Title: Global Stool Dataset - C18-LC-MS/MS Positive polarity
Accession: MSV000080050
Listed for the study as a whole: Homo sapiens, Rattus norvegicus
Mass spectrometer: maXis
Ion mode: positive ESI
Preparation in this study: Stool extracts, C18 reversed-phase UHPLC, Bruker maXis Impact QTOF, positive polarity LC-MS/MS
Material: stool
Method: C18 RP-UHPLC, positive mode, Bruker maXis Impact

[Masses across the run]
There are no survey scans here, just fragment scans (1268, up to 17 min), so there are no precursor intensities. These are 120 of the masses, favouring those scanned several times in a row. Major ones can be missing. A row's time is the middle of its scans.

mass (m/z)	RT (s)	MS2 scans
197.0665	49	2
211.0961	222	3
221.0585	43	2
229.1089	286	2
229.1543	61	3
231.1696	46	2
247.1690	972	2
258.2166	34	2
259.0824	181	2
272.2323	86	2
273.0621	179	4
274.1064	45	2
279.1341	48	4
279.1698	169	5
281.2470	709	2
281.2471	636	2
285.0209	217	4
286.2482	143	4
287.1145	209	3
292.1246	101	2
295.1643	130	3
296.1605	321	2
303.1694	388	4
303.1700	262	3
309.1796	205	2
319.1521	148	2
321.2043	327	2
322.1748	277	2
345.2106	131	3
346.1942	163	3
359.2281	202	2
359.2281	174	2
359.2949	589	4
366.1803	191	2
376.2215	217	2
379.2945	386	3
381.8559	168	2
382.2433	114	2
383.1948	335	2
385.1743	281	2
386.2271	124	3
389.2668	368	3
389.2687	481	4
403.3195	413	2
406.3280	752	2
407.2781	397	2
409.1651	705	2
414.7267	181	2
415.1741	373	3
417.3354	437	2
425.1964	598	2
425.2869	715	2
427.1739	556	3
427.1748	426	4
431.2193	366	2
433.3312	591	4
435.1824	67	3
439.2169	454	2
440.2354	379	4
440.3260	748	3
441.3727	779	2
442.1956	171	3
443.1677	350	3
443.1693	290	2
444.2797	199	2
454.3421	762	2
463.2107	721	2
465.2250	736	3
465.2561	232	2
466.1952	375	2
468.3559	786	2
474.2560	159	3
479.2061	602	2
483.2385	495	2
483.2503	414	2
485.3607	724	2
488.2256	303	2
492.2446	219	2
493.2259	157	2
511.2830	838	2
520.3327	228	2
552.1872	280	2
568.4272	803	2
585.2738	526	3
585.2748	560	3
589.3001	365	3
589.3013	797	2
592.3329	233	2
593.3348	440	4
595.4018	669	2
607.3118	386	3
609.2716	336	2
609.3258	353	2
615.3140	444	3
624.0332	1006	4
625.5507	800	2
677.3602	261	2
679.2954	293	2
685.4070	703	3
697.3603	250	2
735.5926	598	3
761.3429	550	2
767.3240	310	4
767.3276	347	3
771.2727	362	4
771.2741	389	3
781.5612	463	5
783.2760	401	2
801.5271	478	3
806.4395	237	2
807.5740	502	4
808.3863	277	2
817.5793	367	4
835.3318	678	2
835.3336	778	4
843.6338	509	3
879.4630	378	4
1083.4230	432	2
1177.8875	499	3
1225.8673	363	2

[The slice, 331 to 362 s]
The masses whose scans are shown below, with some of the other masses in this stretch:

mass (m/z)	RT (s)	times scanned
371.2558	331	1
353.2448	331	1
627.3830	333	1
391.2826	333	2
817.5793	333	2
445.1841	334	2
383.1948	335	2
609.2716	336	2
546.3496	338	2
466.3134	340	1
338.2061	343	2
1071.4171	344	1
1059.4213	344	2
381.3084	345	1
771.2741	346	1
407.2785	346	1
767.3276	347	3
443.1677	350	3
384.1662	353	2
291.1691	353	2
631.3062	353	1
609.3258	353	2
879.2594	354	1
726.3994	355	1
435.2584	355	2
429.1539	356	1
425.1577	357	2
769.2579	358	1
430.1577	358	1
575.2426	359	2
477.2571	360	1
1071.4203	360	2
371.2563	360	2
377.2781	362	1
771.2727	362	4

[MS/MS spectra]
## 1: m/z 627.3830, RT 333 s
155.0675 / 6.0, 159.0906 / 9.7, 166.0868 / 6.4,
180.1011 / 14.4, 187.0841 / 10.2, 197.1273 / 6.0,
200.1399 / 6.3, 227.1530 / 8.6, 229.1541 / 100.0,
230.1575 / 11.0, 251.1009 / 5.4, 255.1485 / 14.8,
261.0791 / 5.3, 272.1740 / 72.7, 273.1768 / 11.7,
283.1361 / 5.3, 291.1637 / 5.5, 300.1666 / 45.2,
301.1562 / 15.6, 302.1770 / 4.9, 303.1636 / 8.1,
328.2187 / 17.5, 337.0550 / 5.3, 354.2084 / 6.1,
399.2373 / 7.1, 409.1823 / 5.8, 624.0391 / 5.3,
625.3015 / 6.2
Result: Ion C33H51N6O6+, likely [M+H]+ of C33H50N6O6; structure open. (p = 0.88). Class: Polypeptides. This scan alone may not settle the call.
Annotated peaks:
- 399.2373 C22H31N4O3+
- 337.0550 C16H9N4O5+
- 328.2187 C11H30N5O6+
- 303.1636 C12H23N4O5+
- 301.1562 C22H21O+
- 291.1637 C11H23N4O5+
- 283.1361 C7H19N6O6+
- 272.1740 C16H22N3O+
- 255.1485 C16H19N2O+
- 229.1541 C11H21N2O3+
- 227.1530 C15H19N2+
- 197.1273 C10H17N2O2+
- 180.1011 C10H14NO2+
- 159.0906 C10H11N2+

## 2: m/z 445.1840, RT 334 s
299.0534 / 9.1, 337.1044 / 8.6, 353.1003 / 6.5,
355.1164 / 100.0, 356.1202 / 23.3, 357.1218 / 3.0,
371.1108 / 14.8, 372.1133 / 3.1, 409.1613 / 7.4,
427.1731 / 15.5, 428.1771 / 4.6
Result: Ion C24H29O8+, likely [M+H]+ of C24H28O8; structure open. (p = 0.95). Class: Benzopyrans.
Annotated peaks:
- 427.1731 C24H27O7+
- 409.1613 C24H25O6+
- 371.1108 C20H19O7+
- 355.1164 C20H19O6+
- 299.0534 C16H11O6+

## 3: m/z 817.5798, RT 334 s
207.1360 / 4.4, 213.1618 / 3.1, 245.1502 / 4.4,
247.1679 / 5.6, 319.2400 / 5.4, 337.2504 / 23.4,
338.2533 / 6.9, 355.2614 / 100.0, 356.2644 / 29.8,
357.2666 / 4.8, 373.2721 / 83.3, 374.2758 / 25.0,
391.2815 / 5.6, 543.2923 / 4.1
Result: The ion is C48H81O10+. (p = 1.00). Class: Steroids and steroid derivatives.
Annotated peaks:
- 391.2815 C24H39O4+
- 373.2721 C24H37O3+
- 355.2614 C24H35O2+
- 337.2504 C24H33O+
- 319.2400 C24H31+
- 247.1679 C16H23O2+
- 207.1360 C13H19O2+

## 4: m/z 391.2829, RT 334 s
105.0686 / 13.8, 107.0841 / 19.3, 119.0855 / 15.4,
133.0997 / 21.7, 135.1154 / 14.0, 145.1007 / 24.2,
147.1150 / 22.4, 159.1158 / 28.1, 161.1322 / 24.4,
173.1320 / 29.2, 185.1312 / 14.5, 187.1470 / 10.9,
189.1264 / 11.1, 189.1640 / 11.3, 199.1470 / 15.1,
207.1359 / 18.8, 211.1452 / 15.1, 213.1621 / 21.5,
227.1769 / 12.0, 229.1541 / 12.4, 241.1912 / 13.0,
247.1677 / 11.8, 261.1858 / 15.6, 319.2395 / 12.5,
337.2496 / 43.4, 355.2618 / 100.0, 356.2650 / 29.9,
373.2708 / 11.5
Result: Putatively cholic acid (C24H40O5, [M+H-H2O]+): CC(CCC(=O)O)C1CCC2C3C(O)CC4CC(O)CCC4(C)C3CC(O)C12C Could also be 3a,4b,7a-trihydroxy-5b-cholanoic acid (CC(CCC(=O)O)C1CCC2C3C(O)CC4C(O)C(O)CCC4(C)C3CCC12C). Class: Lipids and lipid-like molecules > Steroids and steroid derivatives.
Annotated peaks:
- 373.2708 C24H37O3+
- 355.2618 C24H35O2+
- 337.2496 C24H33O+
- 319.2395 C24H31+
- 247.1677 C16H23O2+
- 227.1769 C17H23+
- 213.1621 C16H21+
- 207.1359 C13H19O2+
- 199.1470 C15H19+
- 189.1640 C14H21+
- 189.1264 C13H17O+
- 187.1470 C14H19+
- 185.1312 C14H17+
- 173.1320 C13H17+
- 161.1322 C12H17+
- 159.1158 C12H15+
- 147.1150 C11H15+
- 145.1007 C11H13+
- 135.1154 C10H15+
- 133.0997 C10H13+
- 119.0855 C9H11+
- 107.0841 C8H11+
- 105.0686 C8H9+

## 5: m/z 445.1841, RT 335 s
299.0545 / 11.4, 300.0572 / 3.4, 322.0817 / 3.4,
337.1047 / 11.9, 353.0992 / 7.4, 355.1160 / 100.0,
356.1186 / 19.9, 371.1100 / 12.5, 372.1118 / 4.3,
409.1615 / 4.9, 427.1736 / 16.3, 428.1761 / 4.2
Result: Ion C24H29O8+, likely [M+H]+ of C24H28O8; structure open. (p = 0.95). Class: Benzopyrans.
Annotated peaks:
- 427.1736 C24H27O7+
- 409.1615 C24H25O6+
- 371.1100 C20H19O7+
- 355.1160 C20H19O6+
- 299.0545 C16H11O6+

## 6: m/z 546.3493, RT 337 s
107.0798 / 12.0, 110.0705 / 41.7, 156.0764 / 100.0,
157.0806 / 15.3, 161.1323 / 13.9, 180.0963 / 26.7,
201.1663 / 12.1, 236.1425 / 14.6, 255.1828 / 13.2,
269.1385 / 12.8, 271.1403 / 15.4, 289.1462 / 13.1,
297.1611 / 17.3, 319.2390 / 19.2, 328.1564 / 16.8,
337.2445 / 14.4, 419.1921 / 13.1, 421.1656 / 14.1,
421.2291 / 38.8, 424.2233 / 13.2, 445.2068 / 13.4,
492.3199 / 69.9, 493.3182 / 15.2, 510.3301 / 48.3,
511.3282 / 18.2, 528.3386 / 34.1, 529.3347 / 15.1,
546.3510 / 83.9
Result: [M+H]+ of C30H47N3O6; a weak lead is His-CA, CC(CCC(=O)NC(Cc1cnc[nH]1)C(=O)O)C1CCC2C3C(O)CC4CC(O)CCC4(C)C3CC(O)C12C or something close to it. This scan alone may not settle the call. (p = 0.57).
Candidates for C30H47N3O6 [M+H]+, with the chance of each:
- His-CA, CC(CCC(=O)NC(Cc1cnc[nH]1)C(=O)O)C1CCC2C3C(O)CC4CC(O)CCC4(C)C3CC(O)C12C: 0.15
- CC(CCC(=O)c1ncc(CC(N)C(=O)O)[nH]1)C1CCC2C3C(O)CC4CC(O)CCC4(C)C3CC(O)C12C: 0.09
- other: 0.76
Annotated peaks:
- 546.3510 precursor
- 528.3386 C30H46N3O5+
- 510.3301 C30H44N3O4+
- 492.3199 C30H42N3O3+
- 421.2291 C22H33N2O6+
- 319.2390 C24H31+
- 297.1611 C23H21+
- 289.1462 C20H19NO+•
- 271.1403 C13H21NO5+•
- 269.1385 C14H21O5+
- 255.1828 C17H23N2+
- 236.1425 C17H18N+
- 180.0963 C5H14N3O4+
- 161.1323 C12H17+
- 156.0764 C6H10N3O2+
- 110.0705 C5H8N3+
- 107.0798 C3H11N2O2+

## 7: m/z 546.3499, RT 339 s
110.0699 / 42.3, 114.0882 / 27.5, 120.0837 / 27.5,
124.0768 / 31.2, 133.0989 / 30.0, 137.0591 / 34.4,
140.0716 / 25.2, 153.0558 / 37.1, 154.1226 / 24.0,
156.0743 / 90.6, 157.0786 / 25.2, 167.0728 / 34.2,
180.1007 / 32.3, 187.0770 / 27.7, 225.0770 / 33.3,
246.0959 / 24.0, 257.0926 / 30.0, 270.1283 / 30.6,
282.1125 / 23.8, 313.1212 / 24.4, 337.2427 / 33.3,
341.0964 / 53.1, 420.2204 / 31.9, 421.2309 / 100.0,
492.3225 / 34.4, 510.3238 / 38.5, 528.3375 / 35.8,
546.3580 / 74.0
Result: Losses from the precursor: H2O to 528.3375. Small ions: 154.1226 C9H16NO+. No formula scored well. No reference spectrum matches.

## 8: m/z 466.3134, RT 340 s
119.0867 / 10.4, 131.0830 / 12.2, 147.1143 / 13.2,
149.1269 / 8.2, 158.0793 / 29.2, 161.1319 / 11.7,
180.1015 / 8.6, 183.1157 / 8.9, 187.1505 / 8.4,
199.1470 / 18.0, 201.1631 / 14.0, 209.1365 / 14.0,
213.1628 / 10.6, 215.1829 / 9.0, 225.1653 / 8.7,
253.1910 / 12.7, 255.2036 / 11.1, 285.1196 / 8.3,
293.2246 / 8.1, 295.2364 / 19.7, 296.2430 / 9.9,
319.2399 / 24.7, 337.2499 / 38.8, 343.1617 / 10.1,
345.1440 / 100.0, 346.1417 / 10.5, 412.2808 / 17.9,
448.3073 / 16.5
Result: Best ion formula, uncertain: C26H44NO6+.

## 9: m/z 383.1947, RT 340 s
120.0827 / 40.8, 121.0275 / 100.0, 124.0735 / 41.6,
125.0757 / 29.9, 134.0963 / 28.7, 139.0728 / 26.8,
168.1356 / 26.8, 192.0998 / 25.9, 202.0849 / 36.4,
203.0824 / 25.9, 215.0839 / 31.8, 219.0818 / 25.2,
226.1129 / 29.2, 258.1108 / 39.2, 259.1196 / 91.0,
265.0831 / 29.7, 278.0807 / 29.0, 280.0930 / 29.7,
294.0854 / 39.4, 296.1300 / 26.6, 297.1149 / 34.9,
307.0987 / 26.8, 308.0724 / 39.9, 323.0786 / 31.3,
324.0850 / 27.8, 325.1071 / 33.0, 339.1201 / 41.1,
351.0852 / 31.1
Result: Best ion formula, uncertain: C22H27N2O4+. Some main peaks are unassigned, so the spectrum may be mixed.

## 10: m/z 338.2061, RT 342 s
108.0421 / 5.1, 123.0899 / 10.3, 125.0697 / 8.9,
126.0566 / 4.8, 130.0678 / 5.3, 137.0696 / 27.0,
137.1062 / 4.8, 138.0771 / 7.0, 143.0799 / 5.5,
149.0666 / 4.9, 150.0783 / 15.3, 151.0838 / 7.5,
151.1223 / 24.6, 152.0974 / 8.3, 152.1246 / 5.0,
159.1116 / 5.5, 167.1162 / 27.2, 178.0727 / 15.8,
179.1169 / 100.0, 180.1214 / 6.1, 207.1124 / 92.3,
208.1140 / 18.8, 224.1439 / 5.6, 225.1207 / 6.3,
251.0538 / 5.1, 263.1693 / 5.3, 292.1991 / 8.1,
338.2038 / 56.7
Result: Tentative formulas, best first: C17H28N3O4+, score 0.76. Top candidate: [M+H]+ of C17H27N3O4. Assuming C17H28N3O4+: assigned ions: 292.1991 C16H26N3O2+, 225.1207 C11H17N2O3+, 224.1439 C16H18N+, 207.1124 C11H15N2O2+, 179.1169 C10H15N2O+, 167.1162 C9H15N2O+, 159.1116 C7H15N2O2+, 151.1223 C9H15N2+, 143.0799 C6H11N2O2+, 137.1062 C8H13N2+, 137.0696 C7H9N2O+, 125.0697 C6H9N2O+. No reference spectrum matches.

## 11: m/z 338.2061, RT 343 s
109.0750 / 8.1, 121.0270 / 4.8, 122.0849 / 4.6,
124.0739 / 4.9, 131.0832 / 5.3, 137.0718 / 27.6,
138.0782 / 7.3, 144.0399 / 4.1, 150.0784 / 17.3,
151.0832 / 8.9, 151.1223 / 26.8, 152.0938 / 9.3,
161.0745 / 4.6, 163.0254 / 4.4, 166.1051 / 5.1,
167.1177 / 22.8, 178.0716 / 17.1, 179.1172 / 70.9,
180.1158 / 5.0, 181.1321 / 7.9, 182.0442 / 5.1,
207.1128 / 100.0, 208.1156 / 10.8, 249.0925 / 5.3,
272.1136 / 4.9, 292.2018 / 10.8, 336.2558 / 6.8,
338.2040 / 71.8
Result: Tentative formulas, best first: C17H28N3O4+, score 0.73. Top candidate: [M+H]+ of C17H27N3O4. Assuming C17H28N3O4+: assigned product ions: 292.2018 C16H26N3O2+, 207.1128 C11H15N2O2+, 182.0442 C8H8NO4+, 181.1321 C10H17N2O+, 179.1172 C10H15N2O+, 167.1177 C9H15N2O+, 151.1223 C9H15N2+, 144.0399 C4H6N3O3+, 121.0270 C7H5O2+, 109.0750 C6H9N2+. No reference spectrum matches.

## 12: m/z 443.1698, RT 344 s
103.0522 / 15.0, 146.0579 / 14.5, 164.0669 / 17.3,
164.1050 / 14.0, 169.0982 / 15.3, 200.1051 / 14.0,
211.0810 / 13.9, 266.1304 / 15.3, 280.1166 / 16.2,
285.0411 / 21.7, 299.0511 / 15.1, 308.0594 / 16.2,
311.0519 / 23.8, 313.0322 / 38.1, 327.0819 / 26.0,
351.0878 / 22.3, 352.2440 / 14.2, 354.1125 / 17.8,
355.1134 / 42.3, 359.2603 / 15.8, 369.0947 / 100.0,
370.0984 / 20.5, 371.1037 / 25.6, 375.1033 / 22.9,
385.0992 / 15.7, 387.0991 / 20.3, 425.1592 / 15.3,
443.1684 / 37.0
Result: Best ion formula, uncertain: C24H27O8+.

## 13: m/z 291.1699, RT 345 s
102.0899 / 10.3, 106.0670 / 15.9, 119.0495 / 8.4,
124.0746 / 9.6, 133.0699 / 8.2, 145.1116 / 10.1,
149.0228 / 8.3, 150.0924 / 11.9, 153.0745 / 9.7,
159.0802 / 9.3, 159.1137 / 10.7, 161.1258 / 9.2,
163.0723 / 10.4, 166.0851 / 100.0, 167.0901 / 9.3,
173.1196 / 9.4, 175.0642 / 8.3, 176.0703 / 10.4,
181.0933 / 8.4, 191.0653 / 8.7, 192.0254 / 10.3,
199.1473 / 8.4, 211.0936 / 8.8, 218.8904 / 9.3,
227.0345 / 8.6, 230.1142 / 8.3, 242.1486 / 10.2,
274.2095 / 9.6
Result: Ion C16H23N2O3+, likely [M+H]+ of C16H22N2O3; structure open. (p = 0.80).
Annotated peaks:
- 199.1473 C15H19+
- 176.0703 C10H10NO2+
- 166.0851 C9H12NO2+
- 159.0802 C11H11O+
- 149.0228 C8H5O3+
- 124.0746 C7H10NO+
- 119.0495 C8H7O+
- 102.0899 C5H12NO+

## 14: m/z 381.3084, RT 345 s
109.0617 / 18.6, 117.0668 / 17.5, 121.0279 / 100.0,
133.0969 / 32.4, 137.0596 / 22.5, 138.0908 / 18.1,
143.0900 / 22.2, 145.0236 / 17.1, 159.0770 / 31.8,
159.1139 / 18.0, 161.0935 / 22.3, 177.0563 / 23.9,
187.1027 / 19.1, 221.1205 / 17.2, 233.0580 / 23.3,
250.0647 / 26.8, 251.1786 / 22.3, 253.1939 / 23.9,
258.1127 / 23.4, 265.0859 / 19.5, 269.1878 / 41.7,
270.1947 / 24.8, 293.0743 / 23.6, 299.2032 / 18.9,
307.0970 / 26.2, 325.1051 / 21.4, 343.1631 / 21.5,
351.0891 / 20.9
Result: Best ion formula, uncertain: C22H41N2O3+. This scan alone may not settle the call. Some main peaks are unassigned, so the spectrum may be mixed.

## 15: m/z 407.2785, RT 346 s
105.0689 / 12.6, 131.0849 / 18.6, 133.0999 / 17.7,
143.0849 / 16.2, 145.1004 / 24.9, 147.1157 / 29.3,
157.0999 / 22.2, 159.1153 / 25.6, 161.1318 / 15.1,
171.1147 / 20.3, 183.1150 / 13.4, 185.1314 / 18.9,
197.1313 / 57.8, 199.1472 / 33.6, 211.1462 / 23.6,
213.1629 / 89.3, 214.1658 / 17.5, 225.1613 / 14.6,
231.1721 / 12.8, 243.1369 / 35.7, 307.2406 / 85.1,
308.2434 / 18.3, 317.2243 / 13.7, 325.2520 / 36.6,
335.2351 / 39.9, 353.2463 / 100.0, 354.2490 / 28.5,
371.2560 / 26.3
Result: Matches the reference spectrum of 3-alpha-7-beta-12-keto. Formula C24H38O5, ion [M+H]+, structure CC(CCC(=O)O)C1CCC2C3C(O)CC4CC(O)CCC4(C)C3CC(=O)C12C. Compound class: Lipids and lipid-like molecules / Steroids and steroid derivatives.
Annotated peaks:
- 371.2560 C24H35O3+
- 353.2463 C24H33O2+
- 335.2351 C24H31O+
- 325.2520 C23H33O+
- 317.2243 C24H29+
- 307.2406 C23H31+
- 231.1721 C16H23O+
- 213.1629 C16H21+
- 211.1462 C16H19+
- 199.1472 C15H19+
- 197.1313 C15H17+
- 185.1314 C14H17+
- 183.1150 C14H15+
- 161.1318 C12H17+
- 159.1153 C12H15+
- 157.0999 C12H13+
- 147.1157 C11H15+
- 145.1004 C11H13+
- 143.0849 C11H11+
- 133.0999 C10H13+
- 131.0849 C10H11+
- 105.0689 C8H9+

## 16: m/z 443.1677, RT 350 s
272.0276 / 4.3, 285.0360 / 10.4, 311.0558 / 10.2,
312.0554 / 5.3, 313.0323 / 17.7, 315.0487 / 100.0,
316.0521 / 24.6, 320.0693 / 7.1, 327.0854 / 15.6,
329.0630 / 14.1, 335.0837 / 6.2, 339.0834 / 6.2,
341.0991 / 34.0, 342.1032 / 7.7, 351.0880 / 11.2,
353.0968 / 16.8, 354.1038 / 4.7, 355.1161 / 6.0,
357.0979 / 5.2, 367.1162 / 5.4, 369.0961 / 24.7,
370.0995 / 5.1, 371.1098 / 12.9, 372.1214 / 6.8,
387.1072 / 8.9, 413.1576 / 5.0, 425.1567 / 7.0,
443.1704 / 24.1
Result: Ion C24H27O8+, likely [M+H]+ of C24H26O8; structure open. (p = 0.81).
Annotated peaks:
- 443.1704 precursor
- 425.1567 C24H25O7+
- 413.1576 C23H25O7+
- 387.1072 C20H19O8+
- 371.1098 C20H19O7+
- 369.0961 C20H17O7+
- 367.1162 C21H19O6+
- 355.1161 C20H19O6+
- 341.0991 C19H17O6+
- 339.0834 C19H15O6+
- 329.0630 C17H13O7+
- 327.0854 C18H15O6+
- 315.0487 C16H11O7+
- 313.0323 C16H9O7+
- 285.0360 C15H9O6+

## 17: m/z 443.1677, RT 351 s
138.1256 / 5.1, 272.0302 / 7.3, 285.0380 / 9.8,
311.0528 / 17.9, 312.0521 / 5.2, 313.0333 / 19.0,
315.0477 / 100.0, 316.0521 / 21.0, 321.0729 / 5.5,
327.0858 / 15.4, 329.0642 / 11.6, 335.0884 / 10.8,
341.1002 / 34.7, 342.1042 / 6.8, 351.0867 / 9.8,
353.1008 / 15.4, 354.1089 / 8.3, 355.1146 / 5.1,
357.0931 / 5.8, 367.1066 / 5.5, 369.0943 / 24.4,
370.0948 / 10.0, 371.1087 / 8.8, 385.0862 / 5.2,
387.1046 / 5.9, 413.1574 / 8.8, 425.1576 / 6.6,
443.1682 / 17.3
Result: Best ion formula, uncertain: C24H27O8+. (p = 0.63).
Annotated peaks:
- 443.1682 precursor
- 425.1576 C24H25O7+
- 413.1574 C23H25O7+
- 387.1046 C20H19O8+
- 371.1087 C20H19O7+
- 369.0943 C20H17O7+
- 357.0931 C19H17O7+
- 355.1146 C20H19O6+
- 353.1008 C20H17O6+
- 341.1002 C19H17O6+
- 329.0642 C17H13O7+
- 327.0858 C18H15O6+
- 315.0477 C16H11O7+
- 313.0333 C16H9O7+
- 311.0528 C17H11O6+
- 285.0380 C15H9O6+

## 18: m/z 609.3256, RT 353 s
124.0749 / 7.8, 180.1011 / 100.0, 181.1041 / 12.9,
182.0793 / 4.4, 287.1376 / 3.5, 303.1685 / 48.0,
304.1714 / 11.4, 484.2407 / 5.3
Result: Ion C33H45N4O7+, likely [M+H]+ of C33H44N4O7; structure open. (p = 0.87). Class: Tetrapyrroles and derivatives.
Annotated peaks:
- 484.2407 C26H34N3O6+
- 303.1685 C17H23N2O3+
- 180.1011 C10H14NO2+
- 124.0749 C7H10NO+

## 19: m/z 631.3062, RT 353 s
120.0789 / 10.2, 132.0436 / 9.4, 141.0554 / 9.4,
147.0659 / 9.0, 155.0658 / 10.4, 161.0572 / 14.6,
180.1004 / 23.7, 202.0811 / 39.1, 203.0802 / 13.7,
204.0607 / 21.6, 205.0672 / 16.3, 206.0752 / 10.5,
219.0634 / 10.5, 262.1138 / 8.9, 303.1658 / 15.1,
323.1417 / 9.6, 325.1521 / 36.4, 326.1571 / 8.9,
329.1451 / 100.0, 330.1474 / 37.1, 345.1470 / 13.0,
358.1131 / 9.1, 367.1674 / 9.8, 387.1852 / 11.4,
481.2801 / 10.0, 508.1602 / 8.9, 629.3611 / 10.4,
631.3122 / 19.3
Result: Appears at about the same time as scan 18, and together they fit one molecule, C33H44N4O7, as [M+H]+ there and [M+Na]+ here. So this ion is probably C33H44N4NaO7+.
Annotated peaks:
- 631.3122 precursor
- 358.1131 C19H17N3NaO3+
- 345.1470 C23H21O3+
- 323.1417 C24H19O+
- 262.1138 C11H17N3NaO3+
- 203.0802 C11H11N2O2+
- 202.0811 C7H12N3O4+
- 180.1004 C10H14NO2+
- 161.0572 C8H10NaO2+
- 155.0658 C3H11N2O5+
- 147.0659 C7H7N4+
- 132.0436 C8H6NO+
- 120.0789 C6H11NNa+

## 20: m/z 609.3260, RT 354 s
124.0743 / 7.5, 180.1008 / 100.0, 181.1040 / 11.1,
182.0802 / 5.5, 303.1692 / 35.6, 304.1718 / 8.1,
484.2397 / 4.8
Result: Ion C33H45N4O7+, likely [M+H]+ of C33H44N4O7; structure open. (p = 0.87). Class: Tetrapyrroles and derivatives.
Annotated peaks:
- 484.2397 C26H34N3O6+
- 303.1692 C17H23N2O3+
- 182.0802 C9H12NO3+
- 180.1008 C10H14NO2+
- 124.0743 C7H10NO+

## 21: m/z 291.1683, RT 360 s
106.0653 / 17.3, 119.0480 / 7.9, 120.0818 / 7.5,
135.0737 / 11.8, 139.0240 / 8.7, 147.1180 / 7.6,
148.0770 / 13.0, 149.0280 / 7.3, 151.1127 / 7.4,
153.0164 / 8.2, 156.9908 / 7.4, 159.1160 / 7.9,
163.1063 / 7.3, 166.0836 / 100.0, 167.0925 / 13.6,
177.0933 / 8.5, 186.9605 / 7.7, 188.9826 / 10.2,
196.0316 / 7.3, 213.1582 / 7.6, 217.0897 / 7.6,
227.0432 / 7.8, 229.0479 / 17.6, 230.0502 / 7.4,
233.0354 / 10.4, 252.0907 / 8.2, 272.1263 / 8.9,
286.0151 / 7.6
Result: Best ion formula, uncertain: C16H23N2O3+. This scan alone may not settle the call. Some main peaks are unassigned, so the spectrum may be mixed.

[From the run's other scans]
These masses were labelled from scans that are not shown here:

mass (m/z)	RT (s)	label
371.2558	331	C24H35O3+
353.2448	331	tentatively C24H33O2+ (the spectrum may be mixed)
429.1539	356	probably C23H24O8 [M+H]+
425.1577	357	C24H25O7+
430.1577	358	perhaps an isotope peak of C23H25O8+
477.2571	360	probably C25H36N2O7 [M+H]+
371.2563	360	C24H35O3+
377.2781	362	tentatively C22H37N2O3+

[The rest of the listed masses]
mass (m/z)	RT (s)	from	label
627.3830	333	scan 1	probably C33H50N6O6 [M+H]+
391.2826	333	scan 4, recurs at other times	putatively cholic acid or an isomer, C24H40O5 [M+H-H2O]+ (perhaps background, or a peak's tail)
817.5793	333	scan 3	C48H81O10+
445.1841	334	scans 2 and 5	probably C24H28O8 [M+H]+
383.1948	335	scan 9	tentatively C22H27N2O4+ (the spectrum may be mixed)
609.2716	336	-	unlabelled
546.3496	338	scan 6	tentatively His-CA or an isomer, C30H47N3O6 [M+H]+
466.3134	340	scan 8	tentatively C26H44NO6+
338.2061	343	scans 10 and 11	unlabelled
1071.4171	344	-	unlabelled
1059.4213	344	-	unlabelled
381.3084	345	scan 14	tentatively C22H41N2O3+ (the spectrum may be mixed)
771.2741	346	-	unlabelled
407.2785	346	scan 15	putatively 3-alpha-7-beta-12-keto, C24H38O5 [M+H]+
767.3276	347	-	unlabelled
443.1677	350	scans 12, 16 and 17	probably C24H26O8 [M+H]+
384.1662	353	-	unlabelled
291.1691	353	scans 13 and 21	probably C16H22N2O3 [M+H]+
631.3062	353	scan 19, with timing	probably [M+Na]+ of the molecule that gives 609.3258 (C33H44N4O7)
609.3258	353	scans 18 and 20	probably C33H44N4O7 [M+H]+
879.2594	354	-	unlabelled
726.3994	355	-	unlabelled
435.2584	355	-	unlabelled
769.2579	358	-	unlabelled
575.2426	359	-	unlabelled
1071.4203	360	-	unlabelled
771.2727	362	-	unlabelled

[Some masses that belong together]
- At 353 s, 2 masses probably come from one molecule, C33H44N4O7: 609.3258 [M+H]+ and 631.3062 [M+Na]+.